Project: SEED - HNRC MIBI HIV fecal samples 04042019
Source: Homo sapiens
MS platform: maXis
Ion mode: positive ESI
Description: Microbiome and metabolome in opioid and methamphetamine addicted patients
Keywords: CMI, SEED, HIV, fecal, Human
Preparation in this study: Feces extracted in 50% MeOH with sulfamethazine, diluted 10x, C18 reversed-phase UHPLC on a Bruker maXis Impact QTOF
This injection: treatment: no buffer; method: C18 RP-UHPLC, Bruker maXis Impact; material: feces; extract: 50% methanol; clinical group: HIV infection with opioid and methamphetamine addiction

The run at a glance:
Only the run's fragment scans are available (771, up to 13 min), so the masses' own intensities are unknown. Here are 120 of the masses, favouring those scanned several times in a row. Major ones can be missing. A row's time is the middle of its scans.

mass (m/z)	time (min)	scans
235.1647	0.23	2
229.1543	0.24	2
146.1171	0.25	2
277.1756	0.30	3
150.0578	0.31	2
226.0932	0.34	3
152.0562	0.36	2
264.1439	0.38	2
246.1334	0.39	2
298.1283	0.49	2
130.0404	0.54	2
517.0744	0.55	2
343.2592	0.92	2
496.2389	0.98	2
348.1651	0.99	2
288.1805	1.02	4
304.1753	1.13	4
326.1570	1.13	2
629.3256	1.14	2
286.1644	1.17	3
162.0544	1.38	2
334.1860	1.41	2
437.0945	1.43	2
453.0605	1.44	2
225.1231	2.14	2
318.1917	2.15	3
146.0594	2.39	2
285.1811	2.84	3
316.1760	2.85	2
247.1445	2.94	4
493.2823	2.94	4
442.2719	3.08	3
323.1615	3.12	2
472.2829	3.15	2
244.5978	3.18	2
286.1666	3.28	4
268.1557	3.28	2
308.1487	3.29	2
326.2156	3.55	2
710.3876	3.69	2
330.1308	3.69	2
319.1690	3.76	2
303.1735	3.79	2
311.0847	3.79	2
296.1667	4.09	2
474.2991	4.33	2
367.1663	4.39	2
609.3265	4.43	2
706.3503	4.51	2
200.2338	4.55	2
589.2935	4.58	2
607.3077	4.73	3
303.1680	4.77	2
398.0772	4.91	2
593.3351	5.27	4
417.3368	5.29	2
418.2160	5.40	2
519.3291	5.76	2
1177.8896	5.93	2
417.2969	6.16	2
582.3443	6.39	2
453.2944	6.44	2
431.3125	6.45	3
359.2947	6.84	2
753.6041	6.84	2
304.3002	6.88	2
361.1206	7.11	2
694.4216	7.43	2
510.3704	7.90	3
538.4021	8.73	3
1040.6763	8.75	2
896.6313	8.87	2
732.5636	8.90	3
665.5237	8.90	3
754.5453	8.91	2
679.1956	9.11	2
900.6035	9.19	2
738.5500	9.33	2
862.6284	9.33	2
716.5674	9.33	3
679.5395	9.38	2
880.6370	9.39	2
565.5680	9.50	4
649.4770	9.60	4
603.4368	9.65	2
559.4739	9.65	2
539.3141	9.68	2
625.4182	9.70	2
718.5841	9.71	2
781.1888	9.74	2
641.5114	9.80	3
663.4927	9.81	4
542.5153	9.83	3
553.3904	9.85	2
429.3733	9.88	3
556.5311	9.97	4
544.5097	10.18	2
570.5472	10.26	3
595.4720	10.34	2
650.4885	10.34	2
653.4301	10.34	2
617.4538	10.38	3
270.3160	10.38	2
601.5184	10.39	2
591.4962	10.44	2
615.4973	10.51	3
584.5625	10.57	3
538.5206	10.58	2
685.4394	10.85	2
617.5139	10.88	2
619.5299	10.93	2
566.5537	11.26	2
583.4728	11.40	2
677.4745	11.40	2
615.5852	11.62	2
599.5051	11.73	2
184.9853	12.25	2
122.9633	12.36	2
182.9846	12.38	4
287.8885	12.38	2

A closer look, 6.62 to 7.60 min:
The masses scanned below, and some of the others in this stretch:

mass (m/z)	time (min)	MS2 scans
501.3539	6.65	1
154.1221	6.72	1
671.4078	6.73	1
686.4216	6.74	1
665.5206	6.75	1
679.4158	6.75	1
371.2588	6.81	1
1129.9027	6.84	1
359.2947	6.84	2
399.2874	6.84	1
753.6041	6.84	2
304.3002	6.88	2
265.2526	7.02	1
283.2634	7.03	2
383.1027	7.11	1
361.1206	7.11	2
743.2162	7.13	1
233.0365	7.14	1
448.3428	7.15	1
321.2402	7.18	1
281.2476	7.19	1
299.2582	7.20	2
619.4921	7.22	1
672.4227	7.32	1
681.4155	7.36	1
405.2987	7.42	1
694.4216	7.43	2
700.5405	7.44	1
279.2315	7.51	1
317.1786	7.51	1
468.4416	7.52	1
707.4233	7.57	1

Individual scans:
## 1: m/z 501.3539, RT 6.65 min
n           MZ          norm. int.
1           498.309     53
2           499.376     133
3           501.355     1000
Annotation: Ion formula C29H50NaO5+; adduct and structure open. This ion alone may not settle the call.

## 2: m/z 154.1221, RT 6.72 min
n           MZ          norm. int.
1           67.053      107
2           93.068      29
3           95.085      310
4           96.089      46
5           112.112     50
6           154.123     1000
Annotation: Fragments: 112.112 C7H14N+, 95.085 C7H11+, 93.068 C7H9+, 67.053 C5H7+. [M+H]+ of C9H15NO, probably Gabapentin-lactam, O=C1CC2(CCCCC2)CN1. Estimated probability 0.72.
Chance of each structure for C9H15NO [M+H]+: 72% Gabapentin-lactam, O=C1CC2(CCCCC2)CN1 | 3% 6-methyl-1,3,3a,4,5,6,7,7a-octahydroindol-2-one, CC1CCC2CC(=O)NC2C1 | 25% none of these

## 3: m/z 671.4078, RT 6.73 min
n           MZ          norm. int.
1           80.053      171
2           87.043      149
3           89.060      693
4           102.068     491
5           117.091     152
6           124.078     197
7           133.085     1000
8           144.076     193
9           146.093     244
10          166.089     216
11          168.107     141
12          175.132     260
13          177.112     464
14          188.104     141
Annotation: Best ion formula, uncertain: C35H55N6O7+. This spectrum alone may not be enough to confirm it. Estimated probability 0.62.
Chance of each structure for C35H54N6O7 [M+H]+: 13% CC(C)CC(NC(=O)C(Cc1ccccc1)NC(=O)C1CCCN1C(=O)C1CCCN1C(=O)C(NC(=O)C(N)C(C)C)C(C)C)C(=O)O | 87% none of these

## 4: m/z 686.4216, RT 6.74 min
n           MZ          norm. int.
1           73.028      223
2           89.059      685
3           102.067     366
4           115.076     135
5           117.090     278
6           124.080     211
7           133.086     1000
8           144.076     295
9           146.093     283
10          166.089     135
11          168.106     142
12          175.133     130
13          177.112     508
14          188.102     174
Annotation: By mass alone: 115.076 C6H11O2+, 89.059 C4H9O2+, 73.028 C3H5O2+. Commonly read as 89.059 (polyethylene glycol unit), though other structures fit.

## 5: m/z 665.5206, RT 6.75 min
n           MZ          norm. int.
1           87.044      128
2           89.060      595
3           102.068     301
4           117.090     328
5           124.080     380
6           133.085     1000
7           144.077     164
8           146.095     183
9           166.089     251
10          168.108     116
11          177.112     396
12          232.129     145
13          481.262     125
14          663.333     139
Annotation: Peaks explained: 117.090 C6H13O2+, 87.044 C4H7O2+. Best ion formula, uncertain: C36H73O10+. Estimated probability 0.59.
Chance of each structure for C36H74O11 [M+H-H2O]+: 35% CCCCCCCCCCCCCCCCOCCOCCOCCOCCOCCOCCOCCOCCOCCOCCO | 65% none of these

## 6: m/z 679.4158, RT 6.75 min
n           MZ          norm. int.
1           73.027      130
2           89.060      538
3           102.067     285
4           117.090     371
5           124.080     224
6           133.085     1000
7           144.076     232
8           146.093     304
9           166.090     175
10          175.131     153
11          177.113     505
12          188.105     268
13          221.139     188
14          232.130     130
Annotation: Assigned product ions: 221.139 C10H21O5+, 177.113 C8H17O4+, 175.131 C9H19O3+, 133.085 C6H13O3+, 117.090 C6H13O2+, 89.060 C4H9O2+. [M+H]+ of C30H62O16, probably HO-PEG15-OH, OCCOCCOCCOCCOCCOCCOCCOCCOCCOCCOCCOCCOCCOCCOCCO. Estimated probability 0.78.
Chance of each structure for C30H62O16 [M+H]+: 78% HO-PEG15-OH, OCCOCCOCCOCCOCCOCCOCCOCCOCCOCCOCCOCCOCCOCCOCCO | 22% none of these

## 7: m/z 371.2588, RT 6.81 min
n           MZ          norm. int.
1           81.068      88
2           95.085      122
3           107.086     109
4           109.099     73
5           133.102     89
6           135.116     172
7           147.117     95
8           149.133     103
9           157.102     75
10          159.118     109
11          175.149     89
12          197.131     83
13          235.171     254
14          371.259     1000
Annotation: Fragment formulas: 135.116 C10H15+, 107.086 C8H11+, 95.085 C7H11+. Ion formula C24H35O3+; adduct and structure open. Estimated probability 0.99. Class: Steroids and steroid derivatives.
Chance of each structure: 42% 3-oxochola-4,6-dien-24-oate, CC(CCC(=O)O)C1CCC2C3C=CC4=CC(=O)CCC4(C)C3CCC12C as [M+H]+ | 3% 3beta-Hydroxy-7-oxochol-5-en-24-oic Acid, CC(CCC(=O)O)C1CCC2C3C(=O)C=C4CC(O)CCC4(C)C3CCC12C as [M+H-H2O]+ | 55% none of these

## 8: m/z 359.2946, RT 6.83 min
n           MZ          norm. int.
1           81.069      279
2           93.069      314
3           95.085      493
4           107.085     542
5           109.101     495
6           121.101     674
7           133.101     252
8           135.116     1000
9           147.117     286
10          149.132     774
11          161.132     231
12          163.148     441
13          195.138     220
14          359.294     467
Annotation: Peaks explained: 149.132 C11H17+, 135.116 C10H15+, 121.101 C9H13+, 109.101 C8H13+, 107.085 C8H11+, 95.085 C7H11+. Ion formula C24H39O2+; adduct and structure open. Estimated probability 1.00.

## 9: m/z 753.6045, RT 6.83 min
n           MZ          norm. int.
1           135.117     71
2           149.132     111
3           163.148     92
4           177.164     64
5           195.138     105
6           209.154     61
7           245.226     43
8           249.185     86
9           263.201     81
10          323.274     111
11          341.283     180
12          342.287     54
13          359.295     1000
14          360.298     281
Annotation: Assigned product ions: 359.295 C24H39O2+, 341.283 C24H37O+, 323.274 C24H35+, 149.132 C11H17+. Ion formula C48H81O6+; adduct and structure open. Estimated probability 1.00. Class: Steroids and steroid derivatives.

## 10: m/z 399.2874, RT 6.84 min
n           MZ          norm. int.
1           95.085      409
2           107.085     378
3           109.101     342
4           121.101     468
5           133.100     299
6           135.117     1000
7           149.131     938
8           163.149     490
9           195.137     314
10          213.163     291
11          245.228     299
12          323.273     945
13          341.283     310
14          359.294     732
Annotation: Assigned ions: 323.273 C24H35+, 135.117 C10H15+. [M+Na]+ of Lithocholic acid (C24H40O3); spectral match. C(C)(CCC(=O)O)C1CCC2C3CCC4CC(O)CCC4(C)C3CCC12C Regioisomers cannot be ruled out by MS2. (Lipids and lipid-like molecules > Steroids and steroid derivatives)

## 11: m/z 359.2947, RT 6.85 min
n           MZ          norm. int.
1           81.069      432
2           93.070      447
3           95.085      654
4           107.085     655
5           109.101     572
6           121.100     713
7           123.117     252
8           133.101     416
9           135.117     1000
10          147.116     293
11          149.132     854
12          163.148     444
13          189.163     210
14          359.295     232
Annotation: Elutes with scan 10, and together they fit one molecule, C24H40O3, as [M+Na]+ there and [M+H-H2O]+ here. That would make the ion C24H39O2+.

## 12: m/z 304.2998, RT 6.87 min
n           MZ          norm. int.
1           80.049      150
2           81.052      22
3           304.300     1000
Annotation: Cetylpyridinium, CCCCCCCCCCCCCCCC[n+]1ccccc1 or a close isomer (C21H38N, [M]+). Estimated probability 0.91. Class: Pyridines and derivatives.

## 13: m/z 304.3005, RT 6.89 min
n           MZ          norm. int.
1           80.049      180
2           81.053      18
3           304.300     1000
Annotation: Cetylpyridinium, CCCCCCCCCCCCCCCC[n+]1ccccc1 or a close isomer (C21H38N, [M]+). Estimated probability 0.97.

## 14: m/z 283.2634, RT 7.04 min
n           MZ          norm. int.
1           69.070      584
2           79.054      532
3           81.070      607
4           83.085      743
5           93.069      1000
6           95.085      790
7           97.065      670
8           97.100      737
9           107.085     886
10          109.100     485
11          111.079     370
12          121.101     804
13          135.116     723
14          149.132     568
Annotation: Fragment formulas: 121.101 C9H13+, 107.085 C8H11+, 93.069 C7H9+. Ion formula C18H35O2+; adduct and structure open. Estimated probability 1.00. Class: Fatty Acyls.

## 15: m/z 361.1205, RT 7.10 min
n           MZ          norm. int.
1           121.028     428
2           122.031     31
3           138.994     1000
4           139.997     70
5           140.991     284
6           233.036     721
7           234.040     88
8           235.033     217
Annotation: Assigned ions: 233.036 C13H10ClO2+, 138.994 C7H4ClO+. [M+H]+ of C20H21ClO4, probably Fenofibrate, CC(C)OC(=O)C(C)(C)Oc1ccc(C(=O)c2ccc(Cl)cc2)cc1. Estimated probability 0.86. Class: Benzene and substituted derivatives.
Chance of each structure for C20H21ClO4 [M+H]+: 86% Fenofibrate, CC(C)OC(=O)C(C)(C)Oc1ccc(C(=O)c2ccc(Cl)cc2)cc1 | 6% propyl 2-[4-(4-chlorobenzoyl)phenoxy]-2-methylpropanoate, CCCOC(=O)C(C)(C)Oc1ccc(C(=O)c2ccc(Cl)cc2)cc1 | 8% none of these

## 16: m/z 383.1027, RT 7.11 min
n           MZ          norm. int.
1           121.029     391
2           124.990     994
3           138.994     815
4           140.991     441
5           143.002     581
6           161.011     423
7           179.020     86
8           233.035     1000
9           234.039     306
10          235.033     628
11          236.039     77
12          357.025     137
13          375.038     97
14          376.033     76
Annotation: Appears at about the same time as scan 15, and the two masses fit one molecule, C20H21ClO4, as [M+H]+ there and [M+Na]+ here. The ion is then C20H21ClNaO4+.

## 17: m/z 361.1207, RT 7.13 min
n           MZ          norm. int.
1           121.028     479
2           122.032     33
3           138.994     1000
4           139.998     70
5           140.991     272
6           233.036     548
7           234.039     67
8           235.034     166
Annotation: Fragments: 233.036 C13H10ClO2+, 138.994 C7H4ClO+. [M+H]+ of C20H21ClO4, probably Fenofibrate, CC(C)OC(=O)C(C)(C)Oc1ccc(C(=O)c2ccc(Cl)cc2)cc1. Estimated probability 0.86.
Chance of each structure for C20H21ClO4 [M+H]+: 86% Fenofibrate, CC(C)OC(=O)C(C)(C)Oc1ccc(C(=O)c2ccc(Cl)cc2)cc1 | 6% propyl 2-[4-(4-chlorobenzoyl)phenoxy]-2-methylpropanoate, CCCOC(=O)C(C)(C)Oc1ccc(C(=O)c2ccc(Cl)cc2)cc1 | 8% none of these

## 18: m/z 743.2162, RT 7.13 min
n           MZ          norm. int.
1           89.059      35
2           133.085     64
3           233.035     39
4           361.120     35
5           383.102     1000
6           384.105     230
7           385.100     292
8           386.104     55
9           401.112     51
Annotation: Appears at about the same time as scan 15, and the two masses fit one molecule, C20H21ClO4, as [M+H]+ there and [2M+Na]+ here. [2M+Na]+ of C20H21ClO4, probably Fenofibrate, CC(C)OC(=O)C(C)(C)Oc1ccc(C(=O)c2ccc(Cl)cc2)cc1. This ion alone may not settle the call. Estimated probability 0.79.

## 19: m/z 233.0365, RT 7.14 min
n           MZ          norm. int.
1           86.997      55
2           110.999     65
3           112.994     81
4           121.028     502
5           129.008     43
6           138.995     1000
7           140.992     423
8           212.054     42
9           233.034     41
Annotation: Fragment formulas: 138.995 C7H4ClO+, 121.028 C7H5O2+, 110.999 C6H4Cl+. Ion C13H10ClO2+, likely [M+H]+ of C13H9ClO2; structure open. Estimated probability 0.96.

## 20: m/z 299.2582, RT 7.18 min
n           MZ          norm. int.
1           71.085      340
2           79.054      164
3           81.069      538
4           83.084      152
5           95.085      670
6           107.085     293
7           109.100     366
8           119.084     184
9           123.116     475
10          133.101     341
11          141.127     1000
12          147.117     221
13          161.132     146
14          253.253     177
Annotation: Assigned product ions: 141.127 C9H17O+, 95.085 C7H11+. [M+H]+ of C18H34O3; best candidate, uncertain: 10-Oxooctadecanoic acid, CCCCCCCCC(=O)CCCCCCCCC(=O)O. Estimated probability 0.65. Class: Fatty Acyls.
Chance of each structure for C18H34O3 [M+H]+: 65% 10-Oxooctadecanoic acid, CCCCCCCCC(=O)CCCCCCCCC(=O)O | 35% none of these

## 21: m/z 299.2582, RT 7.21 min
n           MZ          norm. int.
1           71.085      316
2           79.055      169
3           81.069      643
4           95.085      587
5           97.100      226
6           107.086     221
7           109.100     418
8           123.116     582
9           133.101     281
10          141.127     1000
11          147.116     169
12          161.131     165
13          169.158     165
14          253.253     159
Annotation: Fragment formulas: 141.127 C9H17O+, 81.069 C6H9+. [M+H]+ of C18H34O3; best candidate, uncertain: 10-Oxooctadecanoic acid, CCCCCCCCC(=O)CCCCCCCCC(=O)O. Estimated probability 0.65. Class: Fatty Acyls.
Chance of each structure for C18H34O3 [M+H]+: 65% 10-Oxooctadecanoic acid, CCCCCCCCC(=O)CCCCCCCCC(=O)O | 35% none of these

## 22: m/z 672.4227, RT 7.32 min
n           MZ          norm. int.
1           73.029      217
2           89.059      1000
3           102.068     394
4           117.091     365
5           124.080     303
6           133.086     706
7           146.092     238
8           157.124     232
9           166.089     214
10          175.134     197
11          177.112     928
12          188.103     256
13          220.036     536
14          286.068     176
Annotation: By mass alone: 89.059 C4H9O2+, 73.029 C3H5O2+. Commonly read as 89.059 (polyethylene glycol unit), though other structures fit.

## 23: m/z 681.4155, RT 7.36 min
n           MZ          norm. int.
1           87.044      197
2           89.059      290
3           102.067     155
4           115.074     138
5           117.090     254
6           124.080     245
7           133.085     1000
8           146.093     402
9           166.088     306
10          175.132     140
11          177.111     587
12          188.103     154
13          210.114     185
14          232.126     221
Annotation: Ion C35H62NaO11+, likely [M+Na]+ of C35H62O11; structure open. This ion alone may not settle the call. Estimated probability 0.87.

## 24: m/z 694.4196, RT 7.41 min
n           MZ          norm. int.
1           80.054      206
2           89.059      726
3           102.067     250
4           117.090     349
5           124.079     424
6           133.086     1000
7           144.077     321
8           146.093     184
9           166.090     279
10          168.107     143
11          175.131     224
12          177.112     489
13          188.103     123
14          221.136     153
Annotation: By mass alone: 89.059 C4H9O2+. Commonly read as 89.059 (polyethylene glycol unit), though other structures fit.

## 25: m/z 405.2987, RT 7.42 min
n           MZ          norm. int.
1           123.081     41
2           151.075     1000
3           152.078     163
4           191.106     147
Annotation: Assigned ions: 191.106 C12H15O2+, 151.075 C9H11O2+, 123.081 C8H11O+. [M+H]+ of C25H40O4; probably 11'-Carboxy-gamma-chromanol, Cc1c(O)cc2c(c1C)OC(C)(CCCC(C)CCCC(C)CCC(=O)O)CC2 or a near isomer. Estimated probability 0.71. Class: Prenol lipids.

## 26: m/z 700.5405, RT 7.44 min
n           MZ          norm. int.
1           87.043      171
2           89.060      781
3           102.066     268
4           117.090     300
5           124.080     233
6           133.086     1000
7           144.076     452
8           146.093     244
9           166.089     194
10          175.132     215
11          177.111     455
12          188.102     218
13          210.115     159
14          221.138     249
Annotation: By mass alone: 89.060 C4H9O2+, 87.043 C4H7O2+. Commonly read as 89.060 (polyethylene glycol unit), though other structures fit.

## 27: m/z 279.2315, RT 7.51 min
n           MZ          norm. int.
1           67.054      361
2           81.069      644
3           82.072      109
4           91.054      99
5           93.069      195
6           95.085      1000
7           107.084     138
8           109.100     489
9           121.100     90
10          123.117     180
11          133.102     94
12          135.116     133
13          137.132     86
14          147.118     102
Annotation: Assigned ions: 123.117 C9H15+, 109.100 C8H13+, 95.085 C7H11+, 93.069 C7H9+, 81.069 C6H9+, 67.054 C5H7+. Ion formula C18H31O2+; adduct and structure open. Estimated probability 1.00. Class: Fatty Acyls.

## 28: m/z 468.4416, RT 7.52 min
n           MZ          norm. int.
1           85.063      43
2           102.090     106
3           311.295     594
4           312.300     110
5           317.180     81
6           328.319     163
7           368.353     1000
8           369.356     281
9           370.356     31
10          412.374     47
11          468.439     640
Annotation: Fragment formulas: 368.353 C23H46NO2+, 311.295 C20H39O2+. Tentatively CCCCCCCCCCCCCCCCCC(=O)OCCN1C(C)(C)CC(O)CC1(C)C or a related isomer (C29H57NO3, [M+H]+). Estimated probability 0.62. Class: Fatty Acyls.

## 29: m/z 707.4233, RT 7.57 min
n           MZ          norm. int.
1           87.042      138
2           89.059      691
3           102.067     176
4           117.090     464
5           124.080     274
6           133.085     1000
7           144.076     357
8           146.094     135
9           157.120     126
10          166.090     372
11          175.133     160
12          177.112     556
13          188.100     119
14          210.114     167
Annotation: By mass alone: 89.059 C4H9O2+, 87.042 C4H7O2+. Commonly read as 89.059 (polyethylene glycol unit), though other structures fit.

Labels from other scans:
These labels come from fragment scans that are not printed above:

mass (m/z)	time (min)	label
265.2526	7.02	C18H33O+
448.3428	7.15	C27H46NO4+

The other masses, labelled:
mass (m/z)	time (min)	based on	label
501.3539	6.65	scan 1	probably C29H50NaO5+
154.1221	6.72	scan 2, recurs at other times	likely Gabapentin-lactam, C9H15NO [M+H]+ (perhaps background, or a peak's tail)
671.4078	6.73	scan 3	tentatively C35H55N6O7+
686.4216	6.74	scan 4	no label
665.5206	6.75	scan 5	tentatively C36H73O10+
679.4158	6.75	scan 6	likely HO-PEG15-OH, C30H62O16 [M+H]+, usually a lab contaminant
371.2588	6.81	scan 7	C24H35O3+
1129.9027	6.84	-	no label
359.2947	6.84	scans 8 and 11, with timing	probably [M+H-H2O]+ of the molecule that gives 399.2874 (putatively Lithocholic acid)
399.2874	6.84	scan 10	putatively Lithocholic acid, C24H40O3 [M+Na]+
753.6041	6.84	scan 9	C48H81O6+
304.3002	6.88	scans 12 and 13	Cetylpyridinium or an isomer, C21H38N [M]+, usually a lab contaminant
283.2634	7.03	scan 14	C18H35O2+
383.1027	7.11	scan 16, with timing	probably [M+Na]+ of the molecule that gives 361.1206 (likely Fenofibrate)
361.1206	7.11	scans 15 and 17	likely Fenofibrate, C20H21ClO4 [M+H]+
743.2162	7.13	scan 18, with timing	probably [2M+Na]+ of the molecule that gives 361.1206 (likely Fenofibrate)
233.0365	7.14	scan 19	probably C13H9ClO2 [M+H]+
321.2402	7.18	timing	probably [M+Na]+ of the molecule that gives 299.2582 (tentatively 10-Oxooctadecanoic acid)
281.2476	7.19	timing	probably [M+H-H2O]+ of the molecule that gives 299.2582 (tentatively 10-Oxooctadecanoic acid)
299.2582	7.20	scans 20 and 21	tentatively 10-Oxooctadecanoic acid, C18H34O3 [M+H]+
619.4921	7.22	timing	probably [2M+Na]+ of the molecule that gives 299.2582 (tentatively 10-Oxooctadecanoic acid)
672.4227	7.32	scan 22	no label
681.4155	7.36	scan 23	probably C35H62O11 [M+Na]+
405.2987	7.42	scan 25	likely 11'-Carboxy-gamma-chromanol or an isomer, C25H40O4 [M+H]+
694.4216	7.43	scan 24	no label
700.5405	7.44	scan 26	no label
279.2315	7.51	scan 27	C18H31O2+
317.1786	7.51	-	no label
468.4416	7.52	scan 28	tentatively CCCCCCCCCCCCCCCCCC(=O)OCCN1C(C)(C)CC(O)CC1(C)C or an isomer, C29H57NO3 [M+H]+, usually a lab contaminant
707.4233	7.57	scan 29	no label

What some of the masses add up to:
- At 6.84 min, 2 masses probably come from one molecule, putatively Lithocholic acid (C24H40O3): 399.2874 [M+Na]+ and 359.2947 [M+H-H2O]+.
- At 7.11 min, 3 masses probably come from one molecule, likely Fenofibrate (C20H21ClO4): 361.1206 [M+H]+, 383.1027 [M+Na]+ and 743.2162 [2M+Na]+.
- At 7.20 min, 4 masses probably come from one molecule, tentatively 10-Oxooctadecanoic acid (C18H34O3): 299.2582 [M+H]+, 321.2402 [M+Na]+, 281.2476 [M+H-H2O]+ and 619.4921 [2M+Na]+.